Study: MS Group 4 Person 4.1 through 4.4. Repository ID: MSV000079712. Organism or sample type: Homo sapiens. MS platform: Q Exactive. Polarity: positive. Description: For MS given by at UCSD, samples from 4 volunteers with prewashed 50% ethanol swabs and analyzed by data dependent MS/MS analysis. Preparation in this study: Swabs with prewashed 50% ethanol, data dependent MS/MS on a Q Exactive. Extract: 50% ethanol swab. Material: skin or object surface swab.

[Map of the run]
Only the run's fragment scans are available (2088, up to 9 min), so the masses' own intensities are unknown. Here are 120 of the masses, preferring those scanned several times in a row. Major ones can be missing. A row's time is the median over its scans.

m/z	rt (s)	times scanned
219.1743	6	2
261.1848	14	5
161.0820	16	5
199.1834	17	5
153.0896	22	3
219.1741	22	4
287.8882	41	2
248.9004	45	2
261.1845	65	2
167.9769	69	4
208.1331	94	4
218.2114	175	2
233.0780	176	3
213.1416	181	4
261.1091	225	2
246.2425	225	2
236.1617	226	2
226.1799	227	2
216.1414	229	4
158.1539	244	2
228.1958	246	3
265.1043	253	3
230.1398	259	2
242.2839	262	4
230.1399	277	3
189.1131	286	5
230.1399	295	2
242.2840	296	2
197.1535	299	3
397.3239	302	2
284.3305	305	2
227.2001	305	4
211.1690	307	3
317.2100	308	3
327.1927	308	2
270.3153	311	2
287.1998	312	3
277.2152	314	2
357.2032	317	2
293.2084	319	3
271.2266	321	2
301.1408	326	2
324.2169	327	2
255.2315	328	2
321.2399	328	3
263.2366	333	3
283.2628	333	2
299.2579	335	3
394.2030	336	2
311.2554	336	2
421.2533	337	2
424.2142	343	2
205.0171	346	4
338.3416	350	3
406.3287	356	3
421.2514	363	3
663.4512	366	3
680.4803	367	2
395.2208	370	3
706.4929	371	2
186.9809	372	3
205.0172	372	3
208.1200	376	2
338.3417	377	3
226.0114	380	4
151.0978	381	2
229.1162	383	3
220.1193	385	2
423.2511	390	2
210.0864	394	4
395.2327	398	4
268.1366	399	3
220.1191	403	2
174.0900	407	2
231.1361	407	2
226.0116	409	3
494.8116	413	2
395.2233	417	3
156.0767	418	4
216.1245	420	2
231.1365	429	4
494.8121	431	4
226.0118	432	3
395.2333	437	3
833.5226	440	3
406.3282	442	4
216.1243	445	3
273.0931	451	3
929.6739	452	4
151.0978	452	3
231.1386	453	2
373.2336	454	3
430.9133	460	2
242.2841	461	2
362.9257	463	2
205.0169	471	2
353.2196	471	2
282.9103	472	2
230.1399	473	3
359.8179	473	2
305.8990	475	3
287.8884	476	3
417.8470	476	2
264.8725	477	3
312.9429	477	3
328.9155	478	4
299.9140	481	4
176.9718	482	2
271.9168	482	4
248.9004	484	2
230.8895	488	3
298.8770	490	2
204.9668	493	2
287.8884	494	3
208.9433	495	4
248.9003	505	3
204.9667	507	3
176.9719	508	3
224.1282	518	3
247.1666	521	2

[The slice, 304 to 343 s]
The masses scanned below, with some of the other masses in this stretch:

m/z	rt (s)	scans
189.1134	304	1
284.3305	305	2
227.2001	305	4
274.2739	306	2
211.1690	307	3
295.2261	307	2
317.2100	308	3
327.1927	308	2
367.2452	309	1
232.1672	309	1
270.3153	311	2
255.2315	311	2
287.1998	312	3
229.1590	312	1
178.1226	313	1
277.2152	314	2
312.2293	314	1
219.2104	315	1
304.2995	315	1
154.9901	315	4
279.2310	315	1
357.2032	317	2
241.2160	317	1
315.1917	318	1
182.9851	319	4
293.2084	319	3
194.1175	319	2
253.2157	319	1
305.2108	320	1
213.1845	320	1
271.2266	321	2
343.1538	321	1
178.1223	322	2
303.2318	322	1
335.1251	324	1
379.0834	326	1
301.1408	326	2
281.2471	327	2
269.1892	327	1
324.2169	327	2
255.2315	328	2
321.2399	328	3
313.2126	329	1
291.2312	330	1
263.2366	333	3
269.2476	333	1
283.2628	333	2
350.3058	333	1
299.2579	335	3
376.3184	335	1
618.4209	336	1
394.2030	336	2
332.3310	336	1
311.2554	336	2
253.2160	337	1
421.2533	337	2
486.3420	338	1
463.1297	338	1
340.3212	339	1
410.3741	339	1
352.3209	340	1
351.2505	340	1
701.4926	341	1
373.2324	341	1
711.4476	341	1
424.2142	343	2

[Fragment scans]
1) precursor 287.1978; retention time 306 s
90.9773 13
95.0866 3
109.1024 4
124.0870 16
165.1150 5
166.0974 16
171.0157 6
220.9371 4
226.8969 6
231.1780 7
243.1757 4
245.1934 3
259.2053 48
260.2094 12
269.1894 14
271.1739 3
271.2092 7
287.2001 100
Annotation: Fragments with one fitting formula: 124.0870 C6H10N3+. Formula: undetermined. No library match.

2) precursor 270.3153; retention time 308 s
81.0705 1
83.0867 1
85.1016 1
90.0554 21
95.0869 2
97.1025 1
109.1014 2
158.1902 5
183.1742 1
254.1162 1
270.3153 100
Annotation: The ion is C18H40N+. A better scan would help confirm this.

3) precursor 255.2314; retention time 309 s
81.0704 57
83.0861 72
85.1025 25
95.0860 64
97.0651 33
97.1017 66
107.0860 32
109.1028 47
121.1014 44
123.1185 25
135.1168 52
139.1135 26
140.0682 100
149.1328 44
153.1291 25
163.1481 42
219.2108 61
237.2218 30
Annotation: The ion is C16H31O2+. Likely class: Fatty Acyls.
Annotated peaks:
237.2218 C16H29O+ (H2O lost)
219.2108 C16H27+ (2 H2O lost)
135.1168 C10H15+
121.1014 C9H13+
107.0860 C8H11+
97.1017 C7H13+
97.0651 C6H9O+
95.0860 C7H11+
83.0861 C6H11+
81.0704 C6H9+

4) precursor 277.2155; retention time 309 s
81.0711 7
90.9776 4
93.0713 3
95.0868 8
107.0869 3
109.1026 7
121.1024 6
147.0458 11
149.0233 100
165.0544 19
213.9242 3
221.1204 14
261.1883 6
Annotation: Ion formula probably C18H29O2+. A better scan would help confirm this. Some main peaks are unassigned, so the spectrum may be mixed.

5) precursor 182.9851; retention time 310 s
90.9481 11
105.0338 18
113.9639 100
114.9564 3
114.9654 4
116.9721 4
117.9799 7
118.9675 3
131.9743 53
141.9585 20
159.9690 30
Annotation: Likely inorganic or metal-containing ion.

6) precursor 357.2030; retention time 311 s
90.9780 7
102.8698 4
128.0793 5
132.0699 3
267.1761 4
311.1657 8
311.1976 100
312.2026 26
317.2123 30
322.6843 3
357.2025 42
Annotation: Ion formula probably C20H30NaO4+.
Annotated peaks:
357.2025 precursor
317.2123 C20H29O3+ (HNaO lost)
311.1976 C19H28NaO2+ (CH2O2 lost)

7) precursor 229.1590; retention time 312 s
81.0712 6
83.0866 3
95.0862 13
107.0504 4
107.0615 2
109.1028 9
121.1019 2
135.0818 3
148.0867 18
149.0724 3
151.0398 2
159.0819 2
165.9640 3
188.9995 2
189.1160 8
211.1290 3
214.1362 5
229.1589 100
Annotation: Ion formula probably C16H21O+. May be an in-source fragment.

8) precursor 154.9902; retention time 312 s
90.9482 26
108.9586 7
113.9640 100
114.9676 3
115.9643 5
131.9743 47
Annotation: Likely inorganic or metal-containing ion.

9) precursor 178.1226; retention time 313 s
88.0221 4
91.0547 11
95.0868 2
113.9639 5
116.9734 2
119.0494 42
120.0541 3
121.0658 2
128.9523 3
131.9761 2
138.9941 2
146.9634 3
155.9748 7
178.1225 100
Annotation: The ion is C11H16NO+. A better scan would help confirm this.
Annotated peaks:
178.1225 precursor
121.0658 C8H9O+ (C3H7N lost)
119.0494 C8H7O+ (C3H9N lost)
91.0547 C7H7+ (C4H9NO lost)

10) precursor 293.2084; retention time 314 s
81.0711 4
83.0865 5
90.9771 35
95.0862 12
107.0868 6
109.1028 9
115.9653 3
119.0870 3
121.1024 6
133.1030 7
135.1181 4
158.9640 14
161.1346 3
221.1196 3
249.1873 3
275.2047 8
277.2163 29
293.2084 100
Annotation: Ion formula probably C16H30NaO3+. Another ion of the same compound would help confirm this.

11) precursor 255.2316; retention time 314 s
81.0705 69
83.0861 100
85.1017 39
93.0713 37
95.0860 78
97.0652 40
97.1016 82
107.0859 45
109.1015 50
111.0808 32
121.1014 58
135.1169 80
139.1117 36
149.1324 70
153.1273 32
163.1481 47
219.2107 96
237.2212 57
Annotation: The ion is C16H31O2+.
Annotated peaks:
237.2212 C16H29O+ (H2O lost)
219.2107 C16H27+ (2 H2O lost)
153.1273 C10H17O+
139.1117 C9H15O+
135.1169 C10H15+
121.1014 C9H13+
111.0808 C7H11O+
109.1015 C8H13+
107.0859 C8H11+
97.1016 C7H13+
97.0652 C6H9O+
95.0860 C7H11+
85.1017 C6H13+
83.0861 C6H11+
81.0705 C6H9+

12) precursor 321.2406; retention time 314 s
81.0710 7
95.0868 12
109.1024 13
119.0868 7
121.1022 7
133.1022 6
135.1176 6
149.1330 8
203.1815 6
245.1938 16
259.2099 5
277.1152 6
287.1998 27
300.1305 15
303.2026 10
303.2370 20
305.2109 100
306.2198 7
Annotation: Formula: undetermined. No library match.

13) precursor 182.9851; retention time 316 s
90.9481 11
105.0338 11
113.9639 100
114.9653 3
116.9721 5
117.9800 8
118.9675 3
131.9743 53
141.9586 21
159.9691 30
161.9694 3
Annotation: Likely inorganic or metal-containing ion.

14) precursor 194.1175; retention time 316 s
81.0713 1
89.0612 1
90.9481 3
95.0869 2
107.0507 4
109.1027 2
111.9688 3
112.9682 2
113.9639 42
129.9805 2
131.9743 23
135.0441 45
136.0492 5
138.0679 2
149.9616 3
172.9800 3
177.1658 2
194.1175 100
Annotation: The ion is C11H16NO2+. A better scan would help confirm this.

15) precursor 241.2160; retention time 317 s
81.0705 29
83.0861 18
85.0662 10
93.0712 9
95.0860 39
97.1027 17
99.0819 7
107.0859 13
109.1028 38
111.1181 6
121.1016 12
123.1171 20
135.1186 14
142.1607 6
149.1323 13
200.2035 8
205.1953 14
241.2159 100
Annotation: The ion is C15H29O2+. A better scan would help confirm this.
Annotated peaks:
241.2159 precursor
205.1953 C15H25+ (2 H2O lost)
123.1171 C9H15+
121.1016 C9H13+
107.0859 C8H11+
95.0860 C7H11+
83.0861 C6H11+
81.0705 C6H9+

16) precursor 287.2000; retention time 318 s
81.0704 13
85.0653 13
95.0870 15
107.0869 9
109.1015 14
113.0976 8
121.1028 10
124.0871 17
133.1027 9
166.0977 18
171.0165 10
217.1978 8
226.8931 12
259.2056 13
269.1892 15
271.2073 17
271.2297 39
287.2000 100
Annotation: The ion is C19H27O2+. Another ion of the same compound would help confirm this.

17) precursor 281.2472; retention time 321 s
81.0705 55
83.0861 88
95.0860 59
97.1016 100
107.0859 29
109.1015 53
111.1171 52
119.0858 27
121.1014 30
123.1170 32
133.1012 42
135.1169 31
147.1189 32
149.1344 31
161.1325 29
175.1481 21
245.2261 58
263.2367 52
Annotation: The ion is C18H33O2+. Likely class: Fatty Acyls.
Annotated peaks:
263.2367 C18H31O+ (H2O lost)
245.2261 C18H29+ (2 H2O lost)
135.1169 C10H15+
133.1012 C10H13+
123.1170 C9H15+
121.1014 C9H13+
119.0858 C9H11+
111.1171 C8H15+
109.1015 C8H13+
107.0859 C8H11+
97.1016 C7H13+
95.0860 C7H11+
83.0861 C6H11+
81.0705 C6H9+

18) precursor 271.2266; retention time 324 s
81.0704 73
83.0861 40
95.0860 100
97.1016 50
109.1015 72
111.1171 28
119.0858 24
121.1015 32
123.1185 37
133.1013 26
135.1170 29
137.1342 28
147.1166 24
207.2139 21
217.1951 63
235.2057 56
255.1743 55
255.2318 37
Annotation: Ion C16H31O3+, likely [M+H]+ of C16H30O3; structure open.
Annotated peaks:
235.2057 C16H27O+ (2 H2O lost)
217.1951 C16H25+ (3 H2O lost)
147.1166 C11H15+
135.1170 C10H15+
133.1013 C10H13+
121.1015 C9H13+
119.0858 C9H11+
111.1171 C8H15+
109.1015 C8H13+
97.1016 C7H13+
95.0860 C7H11+
83.0861 C6H11+
81.0704 C6H9+

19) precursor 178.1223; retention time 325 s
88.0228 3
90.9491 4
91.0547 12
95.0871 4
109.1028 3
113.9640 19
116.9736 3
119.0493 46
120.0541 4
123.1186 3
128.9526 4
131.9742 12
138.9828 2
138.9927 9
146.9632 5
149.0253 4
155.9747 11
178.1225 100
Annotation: The ion is C11H16NO+.
Annotated peaks:
178.1225 precursor
119.0493 C8H7O+ (C3H9N lost)
91.0547 C7H7+ (C4H9NO lost)

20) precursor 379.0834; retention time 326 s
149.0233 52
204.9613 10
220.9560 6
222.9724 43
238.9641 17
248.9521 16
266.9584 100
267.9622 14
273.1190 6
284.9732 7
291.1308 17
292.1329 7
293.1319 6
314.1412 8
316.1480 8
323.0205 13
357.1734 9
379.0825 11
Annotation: Mass differences fit C4H8 to 323.0205. Formula: undetermined. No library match.

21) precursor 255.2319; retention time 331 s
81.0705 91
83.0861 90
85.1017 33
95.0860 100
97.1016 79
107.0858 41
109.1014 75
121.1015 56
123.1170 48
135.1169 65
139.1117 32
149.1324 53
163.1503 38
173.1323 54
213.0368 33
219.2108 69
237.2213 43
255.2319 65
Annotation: The ion is C16H31O2+.
Annotated peaks:
255.2319 precursor
237.2213 C16H29O+ (H2O lost)
219.2108 C16H27+ (2 H2O lost)
139.1117 C9H15O+
135.1169 C10H15+
123.1170 C9H15+
121.1015 C9H13+
109.1014 C8H13+
107.0858 C8H11+
97.1016 C7H13+
95.0860 C7H11+
85.1017 C6H13+
83.0861 C6H11+
81.0705 C6H9+

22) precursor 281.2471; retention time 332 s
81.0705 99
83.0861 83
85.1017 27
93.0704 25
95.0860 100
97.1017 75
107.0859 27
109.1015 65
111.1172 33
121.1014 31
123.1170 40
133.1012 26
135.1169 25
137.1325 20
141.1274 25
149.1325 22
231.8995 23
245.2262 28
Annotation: The ion is C18H33O2+. Likely class: Fatty Acyls.
Annotated peaks:
245.2262 C18H29+ (2 H2O lost)
149.1325 C11H17+
141.1274 C9H17O+
137.1325 C10H17+
135.1169 C10H15+
133.1012 C10H13+
123.1170 C9H15+
121.1014 C9H13+
111.1172 C8H15+
109.1015 C8H13+
107.0859 C8H11+
97.1017 C7H13+
95.0860 C7H11+
93.0704 C7H9+
85.1017 C6H13+
83.0861 C6H11+
81.0705 C6H9+

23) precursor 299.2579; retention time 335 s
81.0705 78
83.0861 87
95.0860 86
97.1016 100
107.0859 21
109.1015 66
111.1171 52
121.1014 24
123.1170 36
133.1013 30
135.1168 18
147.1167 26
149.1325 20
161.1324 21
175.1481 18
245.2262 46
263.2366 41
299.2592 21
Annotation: The ion is C18H35O3+.
Annotated peaks:
299.2592 precursor
263.2366 C18H31O+ (2 H2O lost)
245.2262 C18H29+ (3 H2O lost)
161.1324 C12H17+
149.1325 C11H17+
147.1167 C11H15+
135.1168 C10H15+
133.1013 C10H13+
123.1170 C9H15+
121.1014 C9H13+
111.1171 C8H15+
109.1015 C8H13+
107.0859 C8H11+
97.1016 C7H13+
95.0860 C7H11+
83.0861 C6H11+
81.0705 C6H9+

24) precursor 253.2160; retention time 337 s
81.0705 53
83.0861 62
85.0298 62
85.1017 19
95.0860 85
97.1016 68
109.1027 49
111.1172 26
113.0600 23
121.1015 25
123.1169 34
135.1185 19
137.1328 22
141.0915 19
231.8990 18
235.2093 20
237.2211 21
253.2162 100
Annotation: The ion is C16H29O2+.
Annotated peaks:
253.2162 precursor
141.0915 C8H13O2+
137.1328 C10H17+
123.1169 C9H15+
121.1015 C9H13+
113.0600 C6H9O2+
111.1172 C8H15+
97.1016 C7H13+
95.0860 C7H11+
85.1017 C6H13+
83.0861 C6H11+
81.0705 C6H9+

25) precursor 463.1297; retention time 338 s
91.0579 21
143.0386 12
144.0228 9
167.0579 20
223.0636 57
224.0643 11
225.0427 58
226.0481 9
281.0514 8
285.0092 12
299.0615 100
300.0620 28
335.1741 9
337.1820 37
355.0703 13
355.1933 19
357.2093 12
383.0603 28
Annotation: Likely siloxane background ion.

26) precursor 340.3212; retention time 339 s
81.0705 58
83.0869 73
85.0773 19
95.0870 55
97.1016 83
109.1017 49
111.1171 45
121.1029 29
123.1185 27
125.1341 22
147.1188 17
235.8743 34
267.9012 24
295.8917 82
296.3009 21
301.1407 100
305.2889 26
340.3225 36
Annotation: Ion formula probably C21H42NO2+. May be an in-source fragment.

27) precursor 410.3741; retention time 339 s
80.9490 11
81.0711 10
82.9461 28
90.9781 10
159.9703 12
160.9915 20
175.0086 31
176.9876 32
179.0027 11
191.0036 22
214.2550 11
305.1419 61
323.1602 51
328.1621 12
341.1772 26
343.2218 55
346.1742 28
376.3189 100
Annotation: Formula: undetermined. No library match.

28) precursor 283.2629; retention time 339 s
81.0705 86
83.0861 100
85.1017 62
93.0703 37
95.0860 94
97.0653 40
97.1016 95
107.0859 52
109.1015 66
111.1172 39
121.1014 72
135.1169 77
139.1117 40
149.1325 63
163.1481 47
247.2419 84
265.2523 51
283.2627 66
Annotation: The ion is C18H35O2+. Likely class: Fatty Acyls.
Annotated peaks:
283.2627 precursor
265.2523 C18H33O+ (H2O lost)
247.2419 C18H31+ (2 H2O lost)
149.1325 C11H17+
139.1117 C9H15O+
135.1169 C10H15+
121.1014 C9H13+
111.1172 C8H15+
109.1015 C8H13+
107.0859 C8H11+
97.1016 C7H13+
97.0653 C6H9O+
95.0860 C7H11+
93.0703 C7H9+
85.1017 C6H13+
83.0861 C6H11+
81.0705 C6H9+

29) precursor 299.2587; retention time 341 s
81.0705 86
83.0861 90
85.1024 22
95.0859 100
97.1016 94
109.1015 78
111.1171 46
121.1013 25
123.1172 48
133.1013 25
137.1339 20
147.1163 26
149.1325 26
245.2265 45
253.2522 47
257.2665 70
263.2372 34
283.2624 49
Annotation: The ion is C18H35O3+.
Annotated peaks:
263.2372 C18H31O+ (2 H2O lost)
253.2522 C17H33O+ (CH2O2 lost)
245.2265 C18H29+ (3 H2O lost)
149.1325 C11H17+
147.1163 C11H15+
133.1013 C10H13+
123.1172 C9H15+
121.1013 C9H13+
111.1171 C8H15+
109.1015 C8H13+
97.1016 C7H13+
95.0859 C7H11+
83.0861 C6H11+
81.0705 C6H9+

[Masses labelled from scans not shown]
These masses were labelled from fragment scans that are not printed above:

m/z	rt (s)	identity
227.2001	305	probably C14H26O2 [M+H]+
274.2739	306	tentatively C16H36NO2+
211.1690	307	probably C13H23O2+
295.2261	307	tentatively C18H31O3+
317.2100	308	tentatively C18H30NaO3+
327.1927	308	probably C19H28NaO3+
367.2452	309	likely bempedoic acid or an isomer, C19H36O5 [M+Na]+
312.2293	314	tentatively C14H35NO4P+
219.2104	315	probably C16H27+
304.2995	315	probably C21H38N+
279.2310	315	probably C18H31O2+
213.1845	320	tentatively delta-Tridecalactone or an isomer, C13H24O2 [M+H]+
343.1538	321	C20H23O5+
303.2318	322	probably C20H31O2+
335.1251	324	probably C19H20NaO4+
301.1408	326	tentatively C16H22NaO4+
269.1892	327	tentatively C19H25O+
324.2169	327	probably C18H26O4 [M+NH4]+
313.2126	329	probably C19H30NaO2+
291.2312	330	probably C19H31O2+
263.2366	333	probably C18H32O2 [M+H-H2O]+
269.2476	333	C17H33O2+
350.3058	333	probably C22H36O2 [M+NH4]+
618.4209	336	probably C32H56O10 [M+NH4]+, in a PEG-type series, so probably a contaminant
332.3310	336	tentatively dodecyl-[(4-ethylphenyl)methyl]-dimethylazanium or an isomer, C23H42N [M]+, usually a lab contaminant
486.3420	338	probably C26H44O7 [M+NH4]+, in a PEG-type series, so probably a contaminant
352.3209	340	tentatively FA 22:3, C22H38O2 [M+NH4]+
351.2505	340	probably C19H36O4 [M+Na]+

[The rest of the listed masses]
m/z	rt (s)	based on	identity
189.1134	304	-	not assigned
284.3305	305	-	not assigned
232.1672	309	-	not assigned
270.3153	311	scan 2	probably C18H40N+
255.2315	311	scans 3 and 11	C16H31O2+
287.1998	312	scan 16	probably C19H27O2+
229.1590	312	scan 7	tentatively C16H21O+
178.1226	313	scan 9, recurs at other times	probably C11H16NO+ (perhaps background, or a peak's tail)
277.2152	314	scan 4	tentatively C18H29O2+ (the spectrum may be mixed)
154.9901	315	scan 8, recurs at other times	probably an inorganic or metal-containing ion (perhaps background, or a peak's tail)
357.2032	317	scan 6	tentatively C20H30NaO4+
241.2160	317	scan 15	probably C15H29O2+
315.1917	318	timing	probably [M+2Na-H]+ of the molecule that gives 271.2266 (C16H30O3)
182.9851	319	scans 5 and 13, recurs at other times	probably an inorganic or metal-containing ion (perhaps background, or a peak's tail)
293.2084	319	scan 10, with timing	probably [M+Na]+ of the molecule that gives 271.2266 (C16H30O3)
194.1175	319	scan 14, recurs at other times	probably C11H16NO2+ (perhaps background, or a peak's tail)
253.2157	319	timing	probably [M+H-H2O]+ of the molecule that gives 271.2266 (C16H30O3)
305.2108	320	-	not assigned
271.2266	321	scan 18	probably C16H30O3 [M+H]+
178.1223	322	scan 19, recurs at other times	C11H16NO+ (perhaps background, or a peak's tail)
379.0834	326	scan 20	not assigned
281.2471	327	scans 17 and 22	C18H33O2+
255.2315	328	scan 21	C16H31O2+
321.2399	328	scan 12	not assigned
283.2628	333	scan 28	C18H35O2+
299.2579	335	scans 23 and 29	C18H35O3+
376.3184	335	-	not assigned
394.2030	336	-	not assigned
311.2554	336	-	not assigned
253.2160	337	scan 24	C16H29O2+
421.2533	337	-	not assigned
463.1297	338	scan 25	probably a siloxane background ion
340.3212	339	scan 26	tentatively C21H42NO2+
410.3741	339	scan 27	not assigned
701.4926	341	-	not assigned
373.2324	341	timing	probably [M+2Na-H]+ of the molecule that gives 351.2505 (C19H36O4)
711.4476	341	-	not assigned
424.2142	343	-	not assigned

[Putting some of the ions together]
- At 321 s, 4 masses probably come from one molecule, C16H30O3: 271.2266 [M+H]+, 293.2084 [M+Na]+, 253.2157 [M+H-H2O]+ and 315.1917 [M+2Na-H]+.
- At 340 s, 2 masses probably come from one molecule, C19H36O4: 351.2505 [M+Na]+ and 373.2324 [M+2Na-H]+.